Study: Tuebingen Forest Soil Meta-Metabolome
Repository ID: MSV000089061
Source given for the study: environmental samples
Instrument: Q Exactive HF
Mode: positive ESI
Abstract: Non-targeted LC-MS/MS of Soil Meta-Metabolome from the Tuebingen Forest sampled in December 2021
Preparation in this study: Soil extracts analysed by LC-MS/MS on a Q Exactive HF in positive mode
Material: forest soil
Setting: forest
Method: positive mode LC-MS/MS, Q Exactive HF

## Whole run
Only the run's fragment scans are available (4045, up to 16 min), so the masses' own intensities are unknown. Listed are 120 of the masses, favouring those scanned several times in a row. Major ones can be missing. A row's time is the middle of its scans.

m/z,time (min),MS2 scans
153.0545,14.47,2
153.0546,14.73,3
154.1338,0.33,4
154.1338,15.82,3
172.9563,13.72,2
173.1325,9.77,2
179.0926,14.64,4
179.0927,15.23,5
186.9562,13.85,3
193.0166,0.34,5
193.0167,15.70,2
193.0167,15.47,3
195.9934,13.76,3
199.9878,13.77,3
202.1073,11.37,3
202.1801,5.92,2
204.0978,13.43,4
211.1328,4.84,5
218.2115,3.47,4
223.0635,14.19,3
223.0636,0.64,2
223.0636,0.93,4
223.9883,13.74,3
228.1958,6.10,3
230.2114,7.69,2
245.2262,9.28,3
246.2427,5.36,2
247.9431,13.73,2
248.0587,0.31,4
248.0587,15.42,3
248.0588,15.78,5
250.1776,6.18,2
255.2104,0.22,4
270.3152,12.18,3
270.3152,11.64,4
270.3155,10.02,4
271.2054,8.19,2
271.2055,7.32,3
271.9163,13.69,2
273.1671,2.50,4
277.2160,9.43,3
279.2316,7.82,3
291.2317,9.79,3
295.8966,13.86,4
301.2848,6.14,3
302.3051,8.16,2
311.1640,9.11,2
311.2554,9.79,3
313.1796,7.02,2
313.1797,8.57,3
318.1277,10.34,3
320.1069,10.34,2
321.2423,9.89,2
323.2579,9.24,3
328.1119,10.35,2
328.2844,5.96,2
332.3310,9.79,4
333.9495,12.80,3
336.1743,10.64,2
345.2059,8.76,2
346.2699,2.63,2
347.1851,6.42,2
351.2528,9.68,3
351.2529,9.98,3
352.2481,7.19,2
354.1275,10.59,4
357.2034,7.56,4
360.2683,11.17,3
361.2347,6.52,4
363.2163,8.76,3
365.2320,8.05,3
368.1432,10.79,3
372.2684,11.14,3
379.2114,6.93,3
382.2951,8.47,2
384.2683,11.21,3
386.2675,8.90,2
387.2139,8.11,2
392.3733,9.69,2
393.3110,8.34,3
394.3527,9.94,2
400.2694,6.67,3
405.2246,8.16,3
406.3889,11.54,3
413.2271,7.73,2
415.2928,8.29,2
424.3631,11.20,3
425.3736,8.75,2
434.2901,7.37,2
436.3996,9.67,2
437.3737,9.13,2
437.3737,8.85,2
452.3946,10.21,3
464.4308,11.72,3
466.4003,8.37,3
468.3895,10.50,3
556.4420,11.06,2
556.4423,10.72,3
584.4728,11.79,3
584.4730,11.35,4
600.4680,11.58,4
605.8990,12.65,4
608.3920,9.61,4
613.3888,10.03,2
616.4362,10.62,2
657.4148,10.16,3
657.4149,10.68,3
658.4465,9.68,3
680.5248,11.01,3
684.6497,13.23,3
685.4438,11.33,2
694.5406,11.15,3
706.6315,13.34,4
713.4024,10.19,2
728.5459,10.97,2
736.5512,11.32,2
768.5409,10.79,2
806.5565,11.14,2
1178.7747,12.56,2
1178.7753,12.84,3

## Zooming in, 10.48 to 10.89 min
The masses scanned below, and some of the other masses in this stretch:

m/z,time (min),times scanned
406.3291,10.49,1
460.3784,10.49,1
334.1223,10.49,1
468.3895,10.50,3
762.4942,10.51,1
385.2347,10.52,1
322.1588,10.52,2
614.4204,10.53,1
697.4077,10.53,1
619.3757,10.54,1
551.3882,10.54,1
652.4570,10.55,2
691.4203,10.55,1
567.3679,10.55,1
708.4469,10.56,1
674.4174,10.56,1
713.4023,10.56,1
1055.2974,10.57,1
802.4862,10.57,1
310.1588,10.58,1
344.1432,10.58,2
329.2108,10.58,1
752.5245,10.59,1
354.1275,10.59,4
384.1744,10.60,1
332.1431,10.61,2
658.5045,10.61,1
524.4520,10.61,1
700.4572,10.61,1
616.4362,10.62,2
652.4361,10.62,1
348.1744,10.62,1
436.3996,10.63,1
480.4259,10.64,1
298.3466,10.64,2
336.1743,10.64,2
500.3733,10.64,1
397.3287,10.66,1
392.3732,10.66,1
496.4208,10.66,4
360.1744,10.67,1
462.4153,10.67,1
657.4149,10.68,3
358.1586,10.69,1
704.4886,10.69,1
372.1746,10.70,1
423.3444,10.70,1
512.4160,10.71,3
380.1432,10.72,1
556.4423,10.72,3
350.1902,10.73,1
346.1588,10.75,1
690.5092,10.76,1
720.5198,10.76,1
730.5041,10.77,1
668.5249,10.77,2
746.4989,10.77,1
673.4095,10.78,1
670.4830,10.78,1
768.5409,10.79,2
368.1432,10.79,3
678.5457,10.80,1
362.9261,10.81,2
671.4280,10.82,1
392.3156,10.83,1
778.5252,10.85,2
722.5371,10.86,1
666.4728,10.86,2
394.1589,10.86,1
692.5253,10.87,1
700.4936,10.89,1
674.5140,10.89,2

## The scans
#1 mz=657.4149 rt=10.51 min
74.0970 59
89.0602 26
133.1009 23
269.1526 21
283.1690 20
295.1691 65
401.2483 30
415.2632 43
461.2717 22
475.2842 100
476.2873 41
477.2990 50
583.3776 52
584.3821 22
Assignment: Likely formula C42H56O6 ([M+H]+, ion C42H57O6+). Confidence 0.95.
Structure candidates for C42H56O6 [M+H]+, most likely first: Hispidanin B, C=C1CCC2C(C)(C)CCCC2(C(=O)O)C1CC1C(C)=CCCC12C(=O)Oc1ccc3c(c12)C(OC(C)=O)CC1C(C)(C)CCCC31C, p=0.18 | CC(=O)OC1CC2C(C)(C)CCCC2(C)c2ccc3c(c21)C1(CCC=C(C)C1CC1C2(C)CCC4C(C)(C)CCCC41C(=O)O2)C(=O)O3, p=0.05 | something else, p=0.77
Peak formulas, by exact mass: 283.1690: C19H23O2+ | 295.1691: C20H23O2+ | 401.2483: C28H33O2+ | 415.2632: C29H35O2+ | 475.2842: C31H39O4+ | 583.3776: C39H51O4+

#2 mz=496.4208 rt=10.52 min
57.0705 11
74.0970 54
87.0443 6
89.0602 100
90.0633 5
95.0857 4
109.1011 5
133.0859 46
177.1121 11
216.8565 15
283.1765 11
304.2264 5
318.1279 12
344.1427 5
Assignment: Ion formula C26H58NO7+; adduct and structure open. Confidence 0.96.
Peak formulas, by exact mass: 57.0705: C4H9+ | 87.0443: C4H7O2+ | 95.0857: C7H11+ | 109.1011: C8H13+ | 283.1765: C12H27O7+

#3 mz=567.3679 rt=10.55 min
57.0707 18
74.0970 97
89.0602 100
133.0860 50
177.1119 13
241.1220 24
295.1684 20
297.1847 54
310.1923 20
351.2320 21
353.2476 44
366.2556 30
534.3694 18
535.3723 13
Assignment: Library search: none. No confident formula. Small ions: 89.0602 C4H9O2+. Commonly read as 89.0602 (polyethylene glycol unit), though other structures fit.

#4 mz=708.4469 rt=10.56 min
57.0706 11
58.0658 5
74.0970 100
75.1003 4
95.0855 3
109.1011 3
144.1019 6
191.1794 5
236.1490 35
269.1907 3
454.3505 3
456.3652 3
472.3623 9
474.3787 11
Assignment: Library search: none. No confident formula. Small ions: 144.1019 C7H14NO2+, 74.0970 C4H12N+.

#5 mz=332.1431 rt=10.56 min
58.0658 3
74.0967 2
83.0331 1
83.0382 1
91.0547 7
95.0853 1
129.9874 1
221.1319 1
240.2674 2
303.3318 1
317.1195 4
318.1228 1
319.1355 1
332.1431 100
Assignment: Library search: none. No confident formula. Small ions: 95.0853 C7H11+, 91.0547 C7H7+, 74.0967 C4H12N+. Commonly read as 91.0547 (benzyl or tropylium), though other structures fit.

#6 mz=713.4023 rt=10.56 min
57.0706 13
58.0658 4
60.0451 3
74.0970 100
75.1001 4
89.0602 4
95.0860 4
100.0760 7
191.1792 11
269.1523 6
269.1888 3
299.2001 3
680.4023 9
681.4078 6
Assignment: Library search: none. No confident formula. Small ions: 100.0760 C5H10NO+, 74.0970 C4H12N+.

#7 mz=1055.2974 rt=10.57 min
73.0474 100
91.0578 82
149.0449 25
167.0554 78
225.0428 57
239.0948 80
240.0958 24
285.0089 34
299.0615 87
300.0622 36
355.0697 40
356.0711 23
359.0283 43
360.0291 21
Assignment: Likely siloxane background ion. Confidence 0.95.

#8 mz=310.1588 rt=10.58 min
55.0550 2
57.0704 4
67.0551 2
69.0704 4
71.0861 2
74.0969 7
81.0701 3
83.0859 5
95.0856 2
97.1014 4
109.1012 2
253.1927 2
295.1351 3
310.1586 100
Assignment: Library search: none. Tentative formulas, best first: C23H20N+, score 0.80. If C23H20N+: peaks explained: 95.0856 C7H11+, 83.0859 C6H11+, 81.0701 C6H9+, 71.0861 C5H11+, 69.0704 C5H9+, 67.0551 C5H7+, 57.0704 C4H9+, 55.0550 C4H7+.

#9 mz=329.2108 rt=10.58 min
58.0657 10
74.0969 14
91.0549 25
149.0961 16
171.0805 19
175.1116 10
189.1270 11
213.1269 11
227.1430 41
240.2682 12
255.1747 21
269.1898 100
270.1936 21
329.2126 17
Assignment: Ion formula C21H29O3+; adduct and structure open. Confidence 1.00.
Peak formulas, by exact mass: 91.0549: C7H7+ | 149.0961: C10H13O+ | 171.0805: C12H11O+ | 175.1116: C12H15O+ | 189.1270: C13H17O+ | 213.1269: C15H17O+ | 227.1430: C16H19O+ | 255.1747: C18H23O+ | 269.1898: C19H25O+ | 329.2126: C21H29O3+ precursor

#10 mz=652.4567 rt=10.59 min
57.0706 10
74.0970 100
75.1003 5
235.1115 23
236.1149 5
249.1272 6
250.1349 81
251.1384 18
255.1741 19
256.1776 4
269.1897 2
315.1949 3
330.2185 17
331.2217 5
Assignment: Ion formula C40H62NO6+; adduct and structure open. This scan alone may not settle the call. Confidence 0.97.
Peak formulas, by exact mass: 57.0706: C4H9+ | 235.1115: C17H15O+ | 249.1272: C18H17O+ | 250.1349: C18H18O+• | 255.1741: C18H23O+ | 330.2185: C21H30O3+•

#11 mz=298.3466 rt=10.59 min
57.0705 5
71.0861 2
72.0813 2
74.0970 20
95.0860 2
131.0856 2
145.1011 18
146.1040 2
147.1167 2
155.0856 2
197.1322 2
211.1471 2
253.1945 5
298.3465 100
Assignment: Ion formula C20H44N+; adduct and structure open. Confidence 0.96.
Peak formulas, by exact mass: 57.0705: C4H9+ | 71.0861: C5H11+ | 72.0813: C4H10N+ | 74.0970: C4H12N+ | 298.3465: C20H44N+ precursor

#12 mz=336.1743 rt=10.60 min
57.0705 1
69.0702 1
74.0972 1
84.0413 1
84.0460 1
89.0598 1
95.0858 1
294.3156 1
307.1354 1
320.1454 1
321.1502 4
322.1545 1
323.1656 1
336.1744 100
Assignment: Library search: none. No confident formula. Small ions: 95.0858 C7H11+, 89.0598 C4H9O2+, 69.0702 C5H9+. Commonly read as 89.0598 (polyethylene glycol unit), though other structures fit.

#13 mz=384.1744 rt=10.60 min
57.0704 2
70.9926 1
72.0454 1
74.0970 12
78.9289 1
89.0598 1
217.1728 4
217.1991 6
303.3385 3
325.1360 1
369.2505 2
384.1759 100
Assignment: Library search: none. No confident formula. Small ions: 89.0598 C4H9O2+, 74.0970 C4H12N+.

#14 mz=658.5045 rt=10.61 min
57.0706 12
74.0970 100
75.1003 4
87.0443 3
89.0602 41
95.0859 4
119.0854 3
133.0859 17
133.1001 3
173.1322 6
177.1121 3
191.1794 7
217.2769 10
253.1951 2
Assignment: Best ion formula, uncertain: C40H68NO6+. This ion alone may not settle the call. Confidence 0.70.
Peak formulas, by exact mass: 57.0706: C4H9+ | 74.0970: C4H12N+ | 95.0859: C7H11+ | 173.1322: C13H17+ | 191.1794: C14H23+

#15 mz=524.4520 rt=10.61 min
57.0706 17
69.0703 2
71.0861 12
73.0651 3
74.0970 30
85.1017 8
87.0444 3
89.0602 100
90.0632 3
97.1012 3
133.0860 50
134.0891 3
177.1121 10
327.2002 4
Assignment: Ion formula C28H62NO7+; adduct and structure open. Confidence 0.99. Likely class: Organooxygen compounds.
Peak formulas, by exact mass: 57.0706: C4H9+ | 71.0861: C5H11+ | 85.1017: C6H13+

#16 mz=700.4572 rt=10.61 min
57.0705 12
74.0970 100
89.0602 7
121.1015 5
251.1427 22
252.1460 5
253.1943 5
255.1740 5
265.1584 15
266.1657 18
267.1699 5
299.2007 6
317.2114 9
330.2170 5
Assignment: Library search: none. No confident formula. Small ions: 89.0602 C4H9O2+, 74.0970 C4H12N+.

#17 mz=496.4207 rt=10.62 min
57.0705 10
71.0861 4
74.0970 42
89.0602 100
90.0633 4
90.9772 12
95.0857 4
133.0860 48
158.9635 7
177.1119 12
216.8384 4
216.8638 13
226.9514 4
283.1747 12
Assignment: Ion formula C26H58NO7+; adduct and structure open. Confidence 0.96.
Peak formulas, by exact mass: 57.0705: C4H9+ | 95.0857: C7H11+ | 283.1747: C12H27O7+

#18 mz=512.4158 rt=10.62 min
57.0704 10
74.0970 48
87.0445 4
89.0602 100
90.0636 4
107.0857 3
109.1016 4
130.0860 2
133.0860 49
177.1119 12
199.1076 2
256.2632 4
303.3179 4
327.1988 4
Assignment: Best ion formula, uncertain: C26H58NO8+. Confidence 0.89.
Peak formulas, by exact mass: 57.0704: C4H9+ | 89.0602: C4H9O2+ | 177.1119: C8H17O4+

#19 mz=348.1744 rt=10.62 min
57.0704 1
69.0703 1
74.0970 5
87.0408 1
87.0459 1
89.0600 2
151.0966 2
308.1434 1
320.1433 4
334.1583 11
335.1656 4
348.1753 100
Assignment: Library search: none. Tentative formulas, best first: C18H26N3O2S+, score 0.20. Neutral losses: C2H4 to 320.1433. Small ions: 151.0966 C6H15O4+, 89.0600 C4H9O2+, 74.0970 C4H12N+, 69.0703 C5H9+, 57.0704 C4H9+. Commonly read as 89.0600 (polyethylene glycol unit), though other structures fit.

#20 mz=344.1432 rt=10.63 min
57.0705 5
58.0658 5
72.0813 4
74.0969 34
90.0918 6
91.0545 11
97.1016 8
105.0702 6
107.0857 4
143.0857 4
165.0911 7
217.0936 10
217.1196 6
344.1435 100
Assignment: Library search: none. No confident formula. Small ions: 143.0857 C11H11+, 107.0857 C8H11+, 105.0702 C8H9+, 97.1016 C7H13+, 91.0545 C7H7+, 90.0918 C4H12NO+, 74.0969 C4H12N+, 72.0813 C4H10N+. Commonly read as 91.0545 (benzyl or tropylium), though other structures fit.

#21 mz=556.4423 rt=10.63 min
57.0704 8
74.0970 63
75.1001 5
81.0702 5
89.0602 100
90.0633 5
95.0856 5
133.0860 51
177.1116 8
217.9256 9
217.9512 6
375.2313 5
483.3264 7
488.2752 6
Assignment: Ion formula C28H62NO9+; adduct and structure open. Confidence 1.00.
Peak formulas, by exact mass: 57.0704: C4H9+ | 81.0702: C6H9+ | 89.0602: C4H9O2+ | 95.0856: C7H11+ | 177.1116: C8H17O4+

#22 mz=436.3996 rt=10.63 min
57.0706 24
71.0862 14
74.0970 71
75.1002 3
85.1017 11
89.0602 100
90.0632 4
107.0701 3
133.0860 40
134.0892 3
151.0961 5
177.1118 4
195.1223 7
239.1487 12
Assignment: Ion formula C24H54NO5+; adduct and structure open. Confidence 0.99.
Peak formulas, by exact mass: 57.0706: C4H9+ | 71.0862: C5H11+ | 85.1017: C6H13+ | 151.0961: C6H15O4+ | 195.1223: C8H19O5+

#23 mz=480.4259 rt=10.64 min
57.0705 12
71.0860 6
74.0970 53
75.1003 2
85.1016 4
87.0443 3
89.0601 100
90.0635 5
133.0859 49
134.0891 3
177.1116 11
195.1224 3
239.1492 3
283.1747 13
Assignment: Ion formula C26H58NO6+; adduct and structure open. Confidence 0.98.
Peak formulas, by exact mass: 57.0705: C4H9+ | 71.0860: C5H11+

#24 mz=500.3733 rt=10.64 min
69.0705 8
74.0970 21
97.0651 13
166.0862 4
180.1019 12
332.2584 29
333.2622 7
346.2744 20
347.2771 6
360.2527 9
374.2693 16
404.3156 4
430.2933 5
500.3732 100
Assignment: Best ion formula, uncertain: C31H50NO4+. Confidence 0.83.
Peak formulas, by exact mass: 69.0705: C5H9+ | 74.0970: C4H12N+ | 97.0651: C6H9O+ | 166.0862: C9H12NO2+ | 180.1019: C10H14NO2+ | 332.2584: C21H34NO2+ | 346.2744: C22H36NO2+ | 374.2693: C23H36NO3+ | 404.3156: C25H42NO3+ | 500.3732: C31H50NO4+ precursor

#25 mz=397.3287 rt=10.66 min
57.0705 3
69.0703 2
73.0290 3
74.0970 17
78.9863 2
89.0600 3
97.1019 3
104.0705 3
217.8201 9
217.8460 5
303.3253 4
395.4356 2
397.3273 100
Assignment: Best ion formula, uncertain: C22H46NaO4+. This ion alone may not settle the call.

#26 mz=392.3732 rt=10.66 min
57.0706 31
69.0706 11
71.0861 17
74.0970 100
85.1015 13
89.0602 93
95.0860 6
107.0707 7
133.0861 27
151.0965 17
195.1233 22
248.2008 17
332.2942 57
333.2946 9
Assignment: Best ion formula, uncertain: C22H50NO4+. Confidence 0.89.
Peak formulas, by exact mass: 57.0706: C4H9+ | 69.0706: C5H9+ | 71.0861: C5H11+ | 85.1015: C6H13+ | 95.0860: C7H11+ | 107.0707: C4H11O3+ | 151.0965: C6H15O4+

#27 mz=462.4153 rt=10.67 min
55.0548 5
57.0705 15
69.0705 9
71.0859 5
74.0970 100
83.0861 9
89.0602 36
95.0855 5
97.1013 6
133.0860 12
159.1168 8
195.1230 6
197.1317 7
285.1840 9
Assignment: Best ion formula, uncertain: C26H56NO5+. Confidence 0.78.
Peak formulas, by exact mass: 55.0548: C4H7+ | 57.0705: C4H9+ | 69.0705: C5H9+ | 71.0859: C5H11+ | 83.0861: C6H11+ | 95.0855: C7H11+ | 97.1013: C7H13+ | 159.1168: C12H15+ | 195.1230: C8H19O5+

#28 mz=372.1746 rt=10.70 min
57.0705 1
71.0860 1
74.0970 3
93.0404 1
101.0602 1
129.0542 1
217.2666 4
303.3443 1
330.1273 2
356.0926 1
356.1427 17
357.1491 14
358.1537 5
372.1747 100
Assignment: Best ion formula, uncertain: C28H22N+.

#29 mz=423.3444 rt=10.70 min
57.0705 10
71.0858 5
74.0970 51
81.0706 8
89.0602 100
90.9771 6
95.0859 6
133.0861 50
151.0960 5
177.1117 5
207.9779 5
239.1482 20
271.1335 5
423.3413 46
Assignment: Likely formula C24H48O4 ([M+Na]+, ion C24H48NaO4+). Confidence 0.84.
Structure candidates for C24H48O4 [M+Na]+, most likely first: 2-[2-[2-[(Z)-octadec-9-enoxy]ethoxy]ethoxy]ethanol, CCCCCCCCC=CCCCCCCCCOCCOCCOCCO, p=0.19 | 1-O-(2R-methoxy-4Z-eicosenyl)-glycerol, CCCCCCCCCCCCCCCC=CCC(COCC(O)CO)OC, p=0.03 | something else, p=0.78
Peak formulas, by exact mass: 57.0705: C4H9+ | 71.0858: C5H11+ | 81.0706: C6H9+ | 95.0859: C7H11+ | 151.0960: C6H15O4+ | 423.3413: C24H48NaO4+ precursor

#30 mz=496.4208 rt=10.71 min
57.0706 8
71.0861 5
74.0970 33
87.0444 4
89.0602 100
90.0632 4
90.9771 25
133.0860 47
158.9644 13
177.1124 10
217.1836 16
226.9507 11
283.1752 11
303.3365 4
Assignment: Ion formula C26H58NO7+; adduct and structure open. Confidence 0.96.
Peak formulas, by exact mass: 57.0706: C4H9+ | 71.0861: C5H11+ | 87.0444: C4H7O2+ | 217.1836: C15H23N+• | 283.1752: C12H27O7+

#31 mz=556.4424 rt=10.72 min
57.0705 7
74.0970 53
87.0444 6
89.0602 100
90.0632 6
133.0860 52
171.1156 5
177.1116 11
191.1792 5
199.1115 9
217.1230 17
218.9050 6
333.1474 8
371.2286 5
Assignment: Ion formula C28H62NO9+; adduct and structure open. Confidence 1.00.
Peak formulas, by exact mass: 57.0705: C4H9+ | 87.0444: C4H7O2+ | 89.0602: C4H9O2+ | 177.1116: C8H17O4+ | 191.1792: C14H23+ | 199.1115: C14H15O+ | 217.1230: C14H17O2+ | 371.2286: C16H35O9+

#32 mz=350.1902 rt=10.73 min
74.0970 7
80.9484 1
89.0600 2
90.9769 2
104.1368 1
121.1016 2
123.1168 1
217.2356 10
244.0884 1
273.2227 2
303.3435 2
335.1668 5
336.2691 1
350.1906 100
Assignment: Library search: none. No confident formula. Small ions: 123.1168 C9H15+, 89.0600 C4H9O2+. Commonly read as 89.0600 (polyethylene glycol unit), though other structures fit.

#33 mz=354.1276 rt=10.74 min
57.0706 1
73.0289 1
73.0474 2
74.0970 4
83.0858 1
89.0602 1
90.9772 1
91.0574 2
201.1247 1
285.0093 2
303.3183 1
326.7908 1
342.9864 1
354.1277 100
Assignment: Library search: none. No confident formula. Small ions: 89.0602 C4H9O2+, 83.0858 C6H11+, 74.0970 C4H12N+, 73.0289 C3H5O2+. Commonly read as 89.0602 (polyethylene glycol unit), though other structures fit.

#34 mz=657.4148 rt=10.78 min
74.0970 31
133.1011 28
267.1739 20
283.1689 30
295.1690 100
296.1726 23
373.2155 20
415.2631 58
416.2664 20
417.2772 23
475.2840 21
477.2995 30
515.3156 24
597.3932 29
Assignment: Likely formula C42H56O6 ([M+H]+, ion C42H57O6+). Confidence 0.97.
Structure candidates for C42H56O6 [M+H]+, most likely first: Hispidanin B, C=C1CCC2C(C)(C)CCCC2(C(=O)O)C1CC1C(C)=CCCC12C(=O)Oc1ccc3c(c12)C(OC(C)=O)CC1C(C)(C)CCCC31C, p=0.18 | CC(=O)OC1CC2C(C)(C)CCCC2(C)c2ccc3c(c21)C1(CCC=C(C)C1CC1C2(C)CCC4C(C)(C)CCCC41C(=O)O2)C(=O)O3, p=0.05 | something else, p=0.77
Peak formulas, by exact mass: 267.1739: C19H23O+ | 283.1689: C19H23O2+ | 295.1690: C20H23O2+ | 415.2631: C29H35O2+ | 475.2840: C31H39O4+ | 477.2995: C31H41O4+ | 515.3156: C34H43O4+ | 597.3932: C40H53O4+

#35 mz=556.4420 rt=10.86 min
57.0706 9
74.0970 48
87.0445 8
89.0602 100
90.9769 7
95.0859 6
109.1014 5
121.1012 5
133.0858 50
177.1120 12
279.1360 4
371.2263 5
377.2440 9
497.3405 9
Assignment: Ion formula C28H62NO9+; adduct and structure open. Confidence 1.00.
Peak formulas, by exact mass: 57.0706: C4H9+ | 87.0445: C4H7O2+ | 89.0602: C4H9O2+ | 95.0859: C7H11+ | 109.1014: C8H13+ | 177.1120: C8H17O4+

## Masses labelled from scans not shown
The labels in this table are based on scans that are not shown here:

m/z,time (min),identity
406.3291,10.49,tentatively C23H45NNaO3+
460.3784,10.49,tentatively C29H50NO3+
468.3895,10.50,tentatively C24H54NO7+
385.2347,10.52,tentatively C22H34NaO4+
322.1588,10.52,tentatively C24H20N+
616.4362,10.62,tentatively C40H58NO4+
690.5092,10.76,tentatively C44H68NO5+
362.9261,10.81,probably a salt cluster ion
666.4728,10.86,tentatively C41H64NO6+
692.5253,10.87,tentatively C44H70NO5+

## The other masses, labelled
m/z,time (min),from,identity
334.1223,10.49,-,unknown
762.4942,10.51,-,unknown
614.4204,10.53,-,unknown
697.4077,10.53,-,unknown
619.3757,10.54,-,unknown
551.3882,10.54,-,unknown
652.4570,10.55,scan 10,probably C40H62NO6+
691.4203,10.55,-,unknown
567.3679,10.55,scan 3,unknown
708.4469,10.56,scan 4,unknown
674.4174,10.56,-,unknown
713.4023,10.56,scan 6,unknown
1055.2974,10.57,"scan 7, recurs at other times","probably a siloxane background ion (perhaps background, or a peak's tail)"
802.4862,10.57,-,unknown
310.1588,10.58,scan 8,unknown
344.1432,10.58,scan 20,unknown
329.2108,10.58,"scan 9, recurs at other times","C21H29O3+ (perhaps background, or a peak's tail)"
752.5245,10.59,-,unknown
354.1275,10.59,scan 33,unknown
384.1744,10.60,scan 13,unknown
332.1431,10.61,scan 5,unknown
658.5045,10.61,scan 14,tentatively C40H68NO6+
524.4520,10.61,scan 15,C28H62NO7+
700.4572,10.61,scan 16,unknown
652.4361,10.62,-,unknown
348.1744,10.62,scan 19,unknown
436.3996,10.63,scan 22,C24H54NO5+
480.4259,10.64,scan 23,C26H58NO6+
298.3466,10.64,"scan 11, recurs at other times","C20H44N+ (perhaps background, or a peak's tail)"
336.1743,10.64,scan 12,unknown
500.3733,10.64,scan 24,tentatively C31H50NO4+
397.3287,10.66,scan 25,tentatively C22H46NaO4+
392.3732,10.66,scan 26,tentatively C22H50NO4+
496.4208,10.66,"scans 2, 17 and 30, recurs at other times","C26H58NO7+ (perhaps background, or a peak's tail)"
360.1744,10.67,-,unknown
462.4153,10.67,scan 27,tentatively C26H56NO5+
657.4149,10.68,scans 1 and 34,probably C42H56O6 [M+H]+
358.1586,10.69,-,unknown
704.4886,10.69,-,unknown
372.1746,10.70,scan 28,tentatively C28H22N+
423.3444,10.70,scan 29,probably C24H48O4 [M+Na]+
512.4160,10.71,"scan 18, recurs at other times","tentatively C26H58NO8+ (perhaps background, or a peak's tail)"
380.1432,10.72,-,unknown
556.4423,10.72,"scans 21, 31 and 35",C28H62NO9+
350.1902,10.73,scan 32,unknown
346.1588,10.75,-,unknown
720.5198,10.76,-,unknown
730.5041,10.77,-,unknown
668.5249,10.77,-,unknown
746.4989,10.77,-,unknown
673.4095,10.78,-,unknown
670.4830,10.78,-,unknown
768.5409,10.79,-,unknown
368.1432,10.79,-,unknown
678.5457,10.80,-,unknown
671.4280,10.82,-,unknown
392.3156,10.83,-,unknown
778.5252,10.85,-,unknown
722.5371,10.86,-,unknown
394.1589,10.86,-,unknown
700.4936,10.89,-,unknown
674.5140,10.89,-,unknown